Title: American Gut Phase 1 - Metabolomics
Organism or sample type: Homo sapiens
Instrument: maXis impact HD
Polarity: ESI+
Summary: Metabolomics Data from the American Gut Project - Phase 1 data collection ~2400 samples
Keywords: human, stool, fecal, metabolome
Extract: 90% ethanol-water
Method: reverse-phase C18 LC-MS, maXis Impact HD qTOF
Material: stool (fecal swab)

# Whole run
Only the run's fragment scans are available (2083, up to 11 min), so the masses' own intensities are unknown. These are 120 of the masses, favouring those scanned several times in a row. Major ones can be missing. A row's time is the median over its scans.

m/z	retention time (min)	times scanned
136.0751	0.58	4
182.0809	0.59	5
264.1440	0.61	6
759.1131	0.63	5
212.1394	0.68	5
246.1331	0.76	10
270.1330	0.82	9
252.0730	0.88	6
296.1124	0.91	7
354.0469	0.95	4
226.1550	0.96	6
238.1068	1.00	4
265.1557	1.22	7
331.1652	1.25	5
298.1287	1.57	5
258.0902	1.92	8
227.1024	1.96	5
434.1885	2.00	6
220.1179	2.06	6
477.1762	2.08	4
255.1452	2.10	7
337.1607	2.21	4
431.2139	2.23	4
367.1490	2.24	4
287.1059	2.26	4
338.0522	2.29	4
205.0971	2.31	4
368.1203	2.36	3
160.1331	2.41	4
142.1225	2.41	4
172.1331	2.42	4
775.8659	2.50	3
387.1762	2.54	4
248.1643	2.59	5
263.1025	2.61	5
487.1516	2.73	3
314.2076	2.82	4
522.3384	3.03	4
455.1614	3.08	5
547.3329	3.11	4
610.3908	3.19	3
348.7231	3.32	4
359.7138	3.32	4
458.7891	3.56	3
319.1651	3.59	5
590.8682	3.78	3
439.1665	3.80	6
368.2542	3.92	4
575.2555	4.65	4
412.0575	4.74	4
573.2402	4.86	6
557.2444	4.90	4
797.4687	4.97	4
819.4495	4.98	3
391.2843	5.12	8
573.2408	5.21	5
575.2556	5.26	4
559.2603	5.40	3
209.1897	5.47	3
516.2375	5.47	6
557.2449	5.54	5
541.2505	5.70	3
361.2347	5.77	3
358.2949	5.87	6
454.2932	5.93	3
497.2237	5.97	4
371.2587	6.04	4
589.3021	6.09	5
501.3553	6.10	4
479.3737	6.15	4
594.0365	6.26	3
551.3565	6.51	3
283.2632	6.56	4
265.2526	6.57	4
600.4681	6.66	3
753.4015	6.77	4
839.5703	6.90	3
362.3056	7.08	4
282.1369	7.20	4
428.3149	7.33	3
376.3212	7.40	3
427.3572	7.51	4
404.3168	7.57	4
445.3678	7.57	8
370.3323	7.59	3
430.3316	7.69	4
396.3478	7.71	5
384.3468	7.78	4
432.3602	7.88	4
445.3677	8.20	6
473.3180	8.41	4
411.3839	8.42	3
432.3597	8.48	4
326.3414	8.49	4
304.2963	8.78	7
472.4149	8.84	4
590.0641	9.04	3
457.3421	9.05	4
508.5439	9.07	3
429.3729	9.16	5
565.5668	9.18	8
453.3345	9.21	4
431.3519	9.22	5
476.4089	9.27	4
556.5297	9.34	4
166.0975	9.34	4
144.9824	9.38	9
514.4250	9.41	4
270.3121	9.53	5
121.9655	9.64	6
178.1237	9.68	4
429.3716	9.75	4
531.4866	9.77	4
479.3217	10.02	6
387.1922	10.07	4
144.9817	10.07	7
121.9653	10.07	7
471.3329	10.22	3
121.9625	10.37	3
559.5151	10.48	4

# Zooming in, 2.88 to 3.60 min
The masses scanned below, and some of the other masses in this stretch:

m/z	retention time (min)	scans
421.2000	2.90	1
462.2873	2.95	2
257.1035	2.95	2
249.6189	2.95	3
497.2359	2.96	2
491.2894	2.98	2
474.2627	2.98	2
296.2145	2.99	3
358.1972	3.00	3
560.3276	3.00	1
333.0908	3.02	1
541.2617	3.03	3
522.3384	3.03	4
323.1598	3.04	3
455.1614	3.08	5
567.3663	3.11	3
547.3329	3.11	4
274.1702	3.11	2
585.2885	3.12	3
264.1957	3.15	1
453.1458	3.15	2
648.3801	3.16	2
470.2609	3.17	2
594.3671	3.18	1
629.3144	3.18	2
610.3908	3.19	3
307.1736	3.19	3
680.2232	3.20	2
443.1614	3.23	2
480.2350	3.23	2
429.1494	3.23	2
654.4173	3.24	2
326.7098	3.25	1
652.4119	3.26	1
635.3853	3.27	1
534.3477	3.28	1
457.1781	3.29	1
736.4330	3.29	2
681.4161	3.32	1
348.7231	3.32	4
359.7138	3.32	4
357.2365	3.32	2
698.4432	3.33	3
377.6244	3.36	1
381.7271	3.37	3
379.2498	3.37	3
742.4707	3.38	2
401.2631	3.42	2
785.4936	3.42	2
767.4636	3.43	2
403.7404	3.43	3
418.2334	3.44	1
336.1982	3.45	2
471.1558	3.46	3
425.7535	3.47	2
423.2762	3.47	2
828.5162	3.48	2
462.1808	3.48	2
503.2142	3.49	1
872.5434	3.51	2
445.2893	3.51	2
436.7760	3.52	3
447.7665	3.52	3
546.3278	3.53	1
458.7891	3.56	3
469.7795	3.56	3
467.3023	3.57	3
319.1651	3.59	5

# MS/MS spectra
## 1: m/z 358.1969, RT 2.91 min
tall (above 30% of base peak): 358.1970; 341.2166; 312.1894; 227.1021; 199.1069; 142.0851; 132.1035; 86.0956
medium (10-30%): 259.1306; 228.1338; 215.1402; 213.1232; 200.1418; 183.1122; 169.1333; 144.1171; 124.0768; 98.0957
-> Likely formula C16H27N3O6 ([M+H]+, ion C16H28N3O6+). Class: Carboxylic acids and derivatives.
Peaks: 358.1970 = C16H28N3O6+ precursor; 259.1306 = C14H17N3O2+•; 228.1338 = C10H18N3O3+ loss of C6H10O3; 227.1021 = C10H15N2O4+ loss of C6H13NO2; 215.1402 = C13H17N3+•; 213.1232 = C10H17N2O3+ loss of C6H11NO3; 199.1069 = C9H15N2O3+ loss of C7H13NO3; 183.1122 = C9H15N2O2+ loss of C7H13NO4; 169.1333 = C9H17N2O+ loss of C7H11NO5; 142.0851 = C7H12NO2+; 98.0957 = C6H12N+; 86.0956 = C5H12N+

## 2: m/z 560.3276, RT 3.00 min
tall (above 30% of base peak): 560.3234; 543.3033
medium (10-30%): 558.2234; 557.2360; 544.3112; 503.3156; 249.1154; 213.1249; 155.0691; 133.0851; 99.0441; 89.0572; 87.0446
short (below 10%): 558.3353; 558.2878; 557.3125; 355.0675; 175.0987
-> The ion is C24H50NO13+. This scan alone may not settle the call.

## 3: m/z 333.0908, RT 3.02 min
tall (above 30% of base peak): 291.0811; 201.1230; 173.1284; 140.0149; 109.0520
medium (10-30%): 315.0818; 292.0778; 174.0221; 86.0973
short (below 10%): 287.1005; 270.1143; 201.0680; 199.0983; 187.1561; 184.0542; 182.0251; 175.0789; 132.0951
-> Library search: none. Formula: undetermined.

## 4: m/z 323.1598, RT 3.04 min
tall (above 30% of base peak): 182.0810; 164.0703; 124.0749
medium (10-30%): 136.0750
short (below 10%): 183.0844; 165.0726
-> Tentative composition C16H23N2O5+.
Peaks: 182.0810 = C9H12NO3+ loss of C7H11NO2; 164.0703 = C9H10NO2+ loss of C7H13NO3; 136.0750 = C8H10NO+ loss of C8H13NO4; 124.0749 = C7H10NO+ loss of C9H13NO4

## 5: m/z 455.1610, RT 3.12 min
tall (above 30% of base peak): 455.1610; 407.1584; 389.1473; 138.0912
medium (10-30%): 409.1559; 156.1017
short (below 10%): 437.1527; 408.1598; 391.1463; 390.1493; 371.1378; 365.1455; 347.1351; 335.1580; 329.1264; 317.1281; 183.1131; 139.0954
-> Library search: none. Tentative formulas, best first: C17H32N2O8PS+, score 0.21; C22H28N2NaO5S+, score 0.15. Mass differences fit CH2O2 to 409.1559. Small ions: 156.1017 C8H14NO2+, 138.0912 C8H12NO+.

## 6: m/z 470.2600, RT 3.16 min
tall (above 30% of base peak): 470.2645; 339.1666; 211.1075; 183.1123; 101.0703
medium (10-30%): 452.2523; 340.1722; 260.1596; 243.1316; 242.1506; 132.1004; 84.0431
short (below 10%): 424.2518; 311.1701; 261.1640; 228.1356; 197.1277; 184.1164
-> Likely formula C21H35N5O7 ([M+H]+, ion C21H36N5O7+). Class: Polypeptides.
Ranked candidates for C21H35N5O7 [M+H]+: CC(C)CC(NC(=O)C(CCC(N)=O)NC(=O)C(NC(=O)C1CCC(=O)N1)C(C)C)C(=O)O (in silico) 12%; CCC(C)C(NC(=O)C(CCC(N)=O)NC(=O)C(NC(=O)C1CCC(=O)N1)C(C)C)C(=O)O (in silico) 7%; not listed 81%
Peaks: 470.2645 = C21H36N5O7+ precursor; 311.1701 = C14H23N4O4+ loss of C7H13NO3; 260.1596 = C11H22N3O4+; 243.1316 = C9H17N5O3+•; 211.1075 = C10H15N2O3+; 197.1277 = C10H17N2O2+; 183.1123 = C9H15N2O2+; 101.0703 = C4H9N2O+

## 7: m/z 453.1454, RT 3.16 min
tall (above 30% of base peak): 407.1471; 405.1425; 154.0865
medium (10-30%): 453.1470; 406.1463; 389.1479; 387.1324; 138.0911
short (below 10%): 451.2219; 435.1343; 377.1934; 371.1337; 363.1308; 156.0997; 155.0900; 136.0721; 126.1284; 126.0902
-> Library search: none. Formula: undetermined. Mass differences fit CH4S to 405.1425. Small ions: 154.0865 C8H12NO2+, 138.0911 C8H12NO+.

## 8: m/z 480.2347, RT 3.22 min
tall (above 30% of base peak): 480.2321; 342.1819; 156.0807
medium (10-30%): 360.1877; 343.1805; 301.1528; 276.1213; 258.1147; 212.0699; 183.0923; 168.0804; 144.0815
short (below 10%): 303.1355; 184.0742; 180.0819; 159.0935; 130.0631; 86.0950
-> Likely formula C23H33N3O8 ([M+H]+, ion C23H34N3O8+). Class: Carboxylic acids and derivatives.
Peaks: 480.2321 = C23H34N3O8+ precursor; 360.1877 = C16H28N2O7+•; 301.1528 = C17H21N2O3+ loss of C6H13NO5; 276.1213 = C15H18NO4+; 258.1147 = C18H14N2+•; 212.0699 = C13H10NO2+; 168.0804 = C12H10N+; 156.0807 = C11H10N+

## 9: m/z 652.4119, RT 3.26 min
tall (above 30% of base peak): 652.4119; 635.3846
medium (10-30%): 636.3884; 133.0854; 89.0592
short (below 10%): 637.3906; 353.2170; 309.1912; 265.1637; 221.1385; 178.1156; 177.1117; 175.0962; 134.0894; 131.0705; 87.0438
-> Likely HO-PEG14-OH, OCCOCCOCCOCCOCCOCCOCCOCCOCCOCCOCCOCCOCCOCCO (C28H58O15, [M+NH4]+). Class: Organooxygen compounds.
Ranked candidates for C28H58O15 [M+NH4]+: HO-PEG14-OH, OCCOCCOCCOCCOCCOCCOCCOCCOCCOCCOCCOCCOCCOCCO 83%; not listed 17%
Peaks: 652.4119 = C28H62NO15+ precursor; 635.3846 = C28H59O15+ loss of NH3; 353.2170 = C16H33O8+ (*CCOCCOCCOCCOCCOCCOCCOCCO); 265.1637 = C12H25O6+ (*CCOCCOCCOCCOCCOCCO); 221.1385 = C10H21O5+ (*CCOCCOCCOCCOCCO); 89.0592 = C4H9O2+ (*CCOCCO); 87.0438 = C4H7O2+

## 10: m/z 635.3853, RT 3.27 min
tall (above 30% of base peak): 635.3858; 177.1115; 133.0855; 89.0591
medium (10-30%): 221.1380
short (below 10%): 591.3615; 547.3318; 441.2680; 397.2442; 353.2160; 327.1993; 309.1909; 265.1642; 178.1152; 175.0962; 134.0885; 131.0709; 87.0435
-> Elutes with scan 9, and together they fit one molecule, C28H58O15, as [M+NH4]+ there and [M+H]+ here. So this ion is probably C28H59O15+.
Peaks: 635.3858 = C28H59O15+ precursor; 547.3318 = C24H51O13+ loss of C4H8O2; 441.2680 = C20H41O10+ loss of C8H18O5; 353.2160 = C16H33O8+; 327.1993 = C14H31O8+; 309.1909 = C14H29O7+; 265.1642 = C12H25O6+; 221.1380 = C10H21O5+; 175.0962 = C8H15O4+; 131.0709 = C6H11O3+; 89.0591 = C4H9O2+; 87.0435 = C4H7O2+

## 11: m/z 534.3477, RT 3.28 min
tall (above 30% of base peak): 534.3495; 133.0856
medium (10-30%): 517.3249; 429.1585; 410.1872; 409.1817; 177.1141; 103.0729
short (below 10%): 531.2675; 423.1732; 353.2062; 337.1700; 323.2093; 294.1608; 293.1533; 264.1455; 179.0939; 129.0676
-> Tentative composition C23H52NO12+.

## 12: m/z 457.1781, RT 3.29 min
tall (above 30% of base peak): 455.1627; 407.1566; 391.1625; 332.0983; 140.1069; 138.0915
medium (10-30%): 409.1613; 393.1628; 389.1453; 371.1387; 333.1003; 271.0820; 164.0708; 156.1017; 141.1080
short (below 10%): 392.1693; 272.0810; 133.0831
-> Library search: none. Formula: undetermined. Mass differences fit CH2O2 + H2O to 393.1628. Small ions: 156.1017 C8H14NO2+, 140.1069 C8H14NO+, 138.0915 C8H12NO+.

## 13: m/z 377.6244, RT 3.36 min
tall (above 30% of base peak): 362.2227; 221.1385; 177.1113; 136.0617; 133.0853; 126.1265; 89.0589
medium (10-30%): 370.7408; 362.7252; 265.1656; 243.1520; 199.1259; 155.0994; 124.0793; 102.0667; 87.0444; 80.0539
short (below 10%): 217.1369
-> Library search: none. Formula: undetermined. Small ions: 136.0617 C5H6N5+, 89.0589 C4H9O2+, 87.0444 C4H7O2+. Often a marker: 136.0617 (protonated adenine), 89.0589 (polyethylene glycol unit); isomers are possible.

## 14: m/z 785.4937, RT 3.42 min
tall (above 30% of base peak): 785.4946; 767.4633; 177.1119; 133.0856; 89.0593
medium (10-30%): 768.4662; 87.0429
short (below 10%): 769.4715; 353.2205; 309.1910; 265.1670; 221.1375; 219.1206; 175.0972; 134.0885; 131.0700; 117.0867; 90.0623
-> Likely HO-PEG17-OH, OCCOCCOCCOCCOCCOCCOCCOCCOCCOCCOCCOCCOCCOCCOCCOCCOCCO (C34H70O18, [M+NH4]+). What was isolated is the M+1 isotope of that ion.

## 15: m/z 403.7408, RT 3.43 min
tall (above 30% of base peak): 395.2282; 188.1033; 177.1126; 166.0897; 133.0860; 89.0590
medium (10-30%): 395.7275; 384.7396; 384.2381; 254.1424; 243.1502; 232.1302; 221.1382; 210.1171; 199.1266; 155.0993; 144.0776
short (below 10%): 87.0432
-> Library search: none. Formula: undetermined. Small ions: 89.0590 C4H9O2+, 87.0432 C4H7O2+. Often a marker: 89.0590 (polyethylene glycol unit); isomers are possible.

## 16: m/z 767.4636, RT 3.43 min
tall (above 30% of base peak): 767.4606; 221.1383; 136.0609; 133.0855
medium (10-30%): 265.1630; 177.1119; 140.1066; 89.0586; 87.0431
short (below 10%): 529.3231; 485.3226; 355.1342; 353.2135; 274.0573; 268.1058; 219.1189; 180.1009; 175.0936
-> [M+H]+ of C34H70O18; best candidate, uncertain: HO-PEG17-OH, OCCOCCOCCOCCOCCOCCOCCOCCOCCOCCOCCOCCOCCOCCOCCOCCOCCO. Class: Organooxygen compounds. This scan alone may not settle the call.
Ranked candidates for C34H70O18 [M+H]+: HO-PEG17-OH, OCCOCCOCCOCCOCCOCCOCCOCCOCCOCCOCCOCCOCCOCCOCCOCCOCCO 51%; not listed 49%
Peaks: 767.4606 = C34H71O18+ precursor; 265.1630 = C12H25O6+; 221.1383 = C10H21O5+; 89.0586 = C4H9O2+; 87.0431 = C4H7O2+

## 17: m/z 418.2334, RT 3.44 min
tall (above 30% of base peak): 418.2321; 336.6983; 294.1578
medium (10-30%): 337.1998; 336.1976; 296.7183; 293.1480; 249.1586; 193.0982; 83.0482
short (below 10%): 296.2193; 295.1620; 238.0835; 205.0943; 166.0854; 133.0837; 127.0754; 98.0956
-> Tentative composition C22H32N3O5+. This ion alone may not settle the call.
Peaks: 418.2321 = C22H32N3O5+ precursor; 337.1998 = C19H29O5+ loss of C3H3N3; 294.1578 = C15H22N2O4+•; 293.1480 = C15H21N2O4+ loss of C7H11NO; 249.1586 = C14H21N2O2+ loss of C8H11NO3; 238.0835 = C12H14O5+•; 166.0854 = C9H12NO2+; 127.0754 = C7H11O2+; 98.0956 = C6H12N+; 83.0482 = C5H7O+

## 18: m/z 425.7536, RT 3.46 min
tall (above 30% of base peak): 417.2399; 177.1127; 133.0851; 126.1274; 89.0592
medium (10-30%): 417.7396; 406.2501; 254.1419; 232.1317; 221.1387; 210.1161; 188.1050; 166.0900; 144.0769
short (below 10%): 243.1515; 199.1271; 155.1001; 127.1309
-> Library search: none. Formula: undetermined. Small ions: 126.1274 C8H16N+, 89.0592 C4H9O2+. Often a marker: 89.0592 (polyethylene glycol unit); isomers are possible.

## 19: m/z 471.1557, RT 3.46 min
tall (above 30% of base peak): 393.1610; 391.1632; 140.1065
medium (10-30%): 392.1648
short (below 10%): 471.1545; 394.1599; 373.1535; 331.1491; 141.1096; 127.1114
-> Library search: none. Formula: undetermined. Small ions: 140.1065 C8H14NO+, 127.1114 C8H15O+.

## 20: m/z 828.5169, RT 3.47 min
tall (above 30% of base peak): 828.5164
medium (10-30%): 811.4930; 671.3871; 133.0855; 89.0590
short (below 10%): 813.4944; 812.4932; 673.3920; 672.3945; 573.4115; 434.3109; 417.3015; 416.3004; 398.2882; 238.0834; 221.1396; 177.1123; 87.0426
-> Tentative composition C36H78NO19+. This scan alone may not settle the call.

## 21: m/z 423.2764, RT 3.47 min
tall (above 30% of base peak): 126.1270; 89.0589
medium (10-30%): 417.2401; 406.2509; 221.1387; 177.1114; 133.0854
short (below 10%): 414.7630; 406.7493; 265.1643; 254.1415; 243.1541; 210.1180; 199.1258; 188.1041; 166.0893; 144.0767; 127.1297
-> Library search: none. Formula: undetermined. Small ions: 126.1270 C8H16N+, 89.0589 C4H9O2+. Often a marker: 89.0589 (polyethylene glycol unit); isomers are possible.

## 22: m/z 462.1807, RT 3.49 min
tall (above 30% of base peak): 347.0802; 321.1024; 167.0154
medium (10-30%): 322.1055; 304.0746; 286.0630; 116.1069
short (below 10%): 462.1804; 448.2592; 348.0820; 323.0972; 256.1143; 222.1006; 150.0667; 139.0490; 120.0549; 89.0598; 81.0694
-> Likely formula C21H27N5O5S ([M+H]+, ion C21H28N5O5S+). Class: Benzene and substituted derivatives.
Ranked candidates for C21H27N5O5S [M+H]+: 4-trans-Hydroxyglipizide, Cc1cnc(C(=O)NCCc2ccc(S(=O)(=O)NC(=O)NC3CCC(O)CC3)cc2)cn1 48%; 3-cis-Hydroxyglipizide, Cc1cnc(C(=O)NCCc2ccc(S(=O)(=O)NC(=O)NC3CCCC(O)C3)cc2)cn1 16%; not listed 36%
Peaks: 462.1804 = C21H28N5O5S+ precursor; 347.0802 = C15H15N4O4S+ loss of C6H13NO; 321.1024 = C16H19NO4S+•; 304.0746 = C14H14N3O3S+ loss of C7H14N2O2; 286.0630 = C14H12N3O2S+ loss of C7H16N2O3; 256.1143 = C16H18NS+; 222.1006 = C6H16N5O2S+; 167.0154 = C8H7O2S+; 150.0667 = C7H8N3O+; 139.0490 = C6H7N2O2+; 120.0549 = C6H6N3+; 116.1069 = C6H14NO+; 81.0694 = C6H9+

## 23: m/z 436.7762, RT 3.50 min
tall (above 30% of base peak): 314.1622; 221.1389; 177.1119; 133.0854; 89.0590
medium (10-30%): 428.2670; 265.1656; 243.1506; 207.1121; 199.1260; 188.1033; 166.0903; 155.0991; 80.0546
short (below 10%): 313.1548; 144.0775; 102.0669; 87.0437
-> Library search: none. Formula: undetermined. Small ions: 89.0590 C4H9O2+, 87.0437 C4H7O2+. Often a marker: 89.0590 (polyethylene glycol unit); isomers are possible.

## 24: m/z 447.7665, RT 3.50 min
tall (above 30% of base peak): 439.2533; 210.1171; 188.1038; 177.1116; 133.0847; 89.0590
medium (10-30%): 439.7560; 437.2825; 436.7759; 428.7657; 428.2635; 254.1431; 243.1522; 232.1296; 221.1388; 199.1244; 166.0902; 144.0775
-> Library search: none. Formula: undetermined. Small ions: 89.0590 C4H9O2+. Often a marker: 89.0590 (polyethylene glycol unit); isomers are possible.

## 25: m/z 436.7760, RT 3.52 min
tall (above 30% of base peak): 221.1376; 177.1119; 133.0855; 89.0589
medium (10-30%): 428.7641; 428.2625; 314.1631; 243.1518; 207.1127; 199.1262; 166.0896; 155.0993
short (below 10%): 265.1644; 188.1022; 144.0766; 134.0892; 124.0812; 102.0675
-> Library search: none. Formula: undetermined. Small ions: 144.0766 C5H10N3O2+, 89.0589 C4H9O2+. Often a marker: 89.0589 (polyethylene glycol unit); isomers are possible.

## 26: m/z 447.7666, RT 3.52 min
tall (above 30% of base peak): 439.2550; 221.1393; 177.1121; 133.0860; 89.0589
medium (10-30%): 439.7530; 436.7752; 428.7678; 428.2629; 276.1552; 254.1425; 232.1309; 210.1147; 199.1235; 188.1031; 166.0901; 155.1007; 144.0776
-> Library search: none. Formula: undetermined. Small ions: 89.0589 C4H9O2+. Often a marker: 89.0589 (polyethylene glycol unit); isomers are possible.

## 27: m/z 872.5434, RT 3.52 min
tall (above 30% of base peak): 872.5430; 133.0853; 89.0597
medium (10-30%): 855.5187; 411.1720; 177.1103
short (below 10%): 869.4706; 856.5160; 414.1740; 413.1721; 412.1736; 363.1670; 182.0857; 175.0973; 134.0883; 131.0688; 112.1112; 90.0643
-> [M+NH4]+ of C38H78O20; best candidate, uncertain: OCCOCCOCCOCCOCCOCCOCCOCCOCCOCCOCCOCCOCCOCCOCCOCCOCCOCCOCCO. Class: Organooxygen compounds.
Ranked candidates for C38H78O20 [M+NH4]+: OCCOCCOCCOCCOCCOCCOCCOCCOCCOCCOCCOCCOCCOCCOCCOCCOCCOCCOCCO 64%; not listed 36%
Peaks: 872.5430 = C38H82NO20+ precursor; 414.1740 = C19H28NO9+; 413.1721 = C27H25O4+; 363.1670 = C19H25NO6+•; 89.0597 = C4H9O2+

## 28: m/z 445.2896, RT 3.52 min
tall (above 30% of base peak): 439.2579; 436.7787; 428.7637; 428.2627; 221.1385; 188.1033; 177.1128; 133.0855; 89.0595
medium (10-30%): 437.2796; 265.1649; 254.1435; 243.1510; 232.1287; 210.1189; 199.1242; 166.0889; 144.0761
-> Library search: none. Formula: undetermined. Mass differences fit NH3 to 428.2627. Small ions: 144.0761 C5H10N3O2+, 89.0595 C4H9O2+. Often a marker: 89.0595 (polyethylene glycol unit); isomers are possible.

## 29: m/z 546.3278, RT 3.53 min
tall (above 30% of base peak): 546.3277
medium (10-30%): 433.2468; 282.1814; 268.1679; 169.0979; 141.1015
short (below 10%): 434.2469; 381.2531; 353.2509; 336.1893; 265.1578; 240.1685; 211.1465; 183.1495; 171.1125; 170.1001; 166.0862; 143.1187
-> The ion is C28H44N5O6+. Class: Polypeptides.
Peaks: 546.3277 = C28H44N5O6+ precursor; 433.2468 = C27H33N2O3+; 381.2531 = C24H33N2O2+ loss of C4H11N3O4; 282.1814 = C14H24N3O3+; 265.1578 = C19H21O+; 183.1495 = C10H19N2O+; 171.1125 = C8H15N2O2+; 166.0862 = C9H12NO2+; 141.1015 = C7H13N2O+

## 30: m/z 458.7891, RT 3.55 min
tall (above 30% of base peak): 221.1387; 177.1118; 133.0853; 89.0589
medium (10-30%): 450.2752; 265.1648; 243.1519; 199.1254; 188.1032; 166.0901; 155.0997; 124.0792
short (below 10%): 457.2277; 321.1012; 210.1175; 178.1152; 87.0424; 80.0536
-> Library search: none. Formula: undetermined. Small ions: 89.0589 C4H9O2+. Often a marker: 89.0589 (polyethylene glycol unit); isomers are possible.

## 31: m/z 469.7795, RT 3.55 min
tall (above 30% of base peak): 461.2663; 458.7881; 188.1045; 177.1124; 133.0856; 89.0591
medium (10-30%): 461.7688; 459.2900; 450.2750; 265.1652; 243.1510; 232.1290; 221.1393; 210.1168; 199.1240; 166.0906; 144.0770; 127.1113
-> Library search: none. Formula: undetermined. Small ions: 127.1113 C8H15O+, 89.0591 C4H9O2+. Often a marker: 89.0591 (polyethylene glycol unit); isomers are possible.

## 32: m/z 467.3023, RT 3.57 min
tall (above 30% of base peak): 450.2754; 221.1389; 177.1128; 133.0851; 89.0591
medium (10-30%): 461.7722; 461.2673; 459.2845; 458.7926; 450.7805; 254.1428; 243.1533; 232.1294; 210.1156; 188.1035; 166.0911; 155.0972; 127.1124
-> Tentative composition C26H43O7+. This scan alone may not settle the call.

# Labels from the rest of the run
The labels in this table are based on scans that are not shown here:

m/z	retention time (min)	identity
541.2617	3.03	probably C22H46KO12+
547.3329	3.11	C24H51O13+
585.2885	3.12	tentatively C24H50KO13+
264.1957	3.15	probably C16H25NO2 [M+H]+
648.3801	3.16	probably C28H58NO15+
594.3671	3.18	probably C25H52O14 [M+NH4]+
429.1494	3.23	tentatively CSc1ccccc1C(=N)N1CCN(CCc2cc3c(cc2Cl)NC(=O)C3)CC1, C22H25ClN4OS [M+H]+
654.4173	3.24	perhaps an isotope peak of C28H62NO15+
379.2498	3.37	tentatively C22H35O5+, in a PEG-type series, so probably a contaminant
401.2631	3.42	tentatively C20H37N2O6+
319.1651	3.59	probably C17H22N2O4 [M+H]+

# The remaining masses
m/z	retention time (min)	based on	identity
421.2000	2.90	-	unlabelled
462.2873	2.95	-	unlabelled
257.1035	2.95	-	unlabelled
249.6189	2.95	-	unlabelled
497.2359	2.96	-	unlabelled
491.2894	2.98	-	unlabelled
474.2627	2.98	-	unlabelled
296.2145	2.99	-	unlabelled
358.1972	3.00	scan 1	probably C16H27N3O6 [M+H]+
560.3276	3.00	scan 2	probably C24H50NO13+
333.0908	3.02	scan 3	unlabelled
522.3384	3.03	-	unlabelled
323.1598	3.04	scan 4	tentatively C16H23N2O5+
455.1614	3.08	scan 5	unlabelled
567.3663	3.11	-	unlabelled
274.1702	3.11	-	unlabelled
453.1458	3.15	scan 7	unlabelled
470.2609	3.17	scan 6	probably C21H35N5O7 [M+H]+
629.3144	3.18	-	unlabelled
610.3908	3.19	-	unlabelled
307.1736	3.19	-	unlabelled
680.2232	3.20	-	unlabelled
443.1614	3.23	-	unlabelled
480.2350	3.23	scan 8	probably C23H33N3O8 [M+H]+
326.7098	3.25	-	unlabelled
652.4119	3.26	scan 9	likely HO-PEG14-OH, C28H58O15 [M+NH4]+, usually a lab contaminant
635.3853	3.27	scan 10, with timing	probably [M+H]+ of the molecule that gives 652.4119 (likely HO-PEG14-OH), usually a lab contaminant
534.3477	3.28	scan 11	tentatively C23H52NO12+
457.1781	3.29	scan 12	unlabelled
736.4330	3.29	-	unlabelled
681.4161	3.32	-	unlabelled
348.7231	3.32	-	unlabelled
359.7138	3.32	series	likely a PEG-type polymer or detergent, one of a series with steps of C2H4O
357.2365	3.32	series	likely a PEG-type polymer or detergent, one of a series with steps of C2H4O
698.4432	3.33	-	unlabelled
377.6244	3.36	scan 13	unlabelled
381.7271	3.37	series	likely a PEG-type polymer or detergent, one of a series with steps of C2H4O
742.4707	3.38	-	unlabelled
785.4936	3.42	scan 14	perhaps an isotope peak of C34H74NO18+
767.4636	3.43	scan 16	tentatively HO-PEG17-OH, C34H70O18 [M+H]+, usually a lab contaminant
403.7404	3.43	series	likely a PEG-type polymer or detergent, one of a series with steps of C2H4O
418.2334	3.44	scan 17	tentatively C22H32N3O5+
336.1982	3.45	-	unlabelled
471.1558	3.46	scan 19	unlabelled
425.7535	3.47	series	likely a PEG-type polymer or detergent, one of a series with steps of C2H4O
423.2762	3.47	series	likely a PEG-type polymer or detergent, one of a series with steps of C2H4O
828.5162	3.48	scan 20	tentatively C36H78NO19+
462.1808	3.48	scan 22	probably C21H27N5O5S [M+H]+
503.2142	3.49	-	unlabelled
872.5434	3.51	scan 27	tentatively OCCOCCOCCOCCOCCOCCOCCOCCOCCOCCOCCOCCOCCOCCOCCOCCOCCOCCOCCO, C38H78O20 [M+NH4]+, usually a lab contaminant
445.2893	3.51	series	likely a PEG-type polymer or detergent, one of a series with steps of C2H4O
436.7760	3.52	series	likely a PEG-type polymer or detergent, one of a series with steps of C2H4O
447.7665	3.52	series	likely a PEG-type polymer or detergent, one of a series with steps of C2H4O
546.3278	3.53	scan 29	C28H44N5O6+
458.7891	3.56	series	likely a PEG-type polymer or detergent, one of a series with steps of C2H4O
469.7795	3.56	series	likely a PEG-type polymer or detergent, one of a series with steps of C2H4O
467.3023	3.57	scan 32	tentatively C26H43O7+, in a PEG-type series, so probably a contaminant

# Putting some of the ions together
- At 3.26 min, 2 masses probably come from one molecule, likely HO-PEG14-OH (C28H58O15), usually a lab contaminant: 652.4119 [M+NH4]+ and 635.3853 [M+H]+.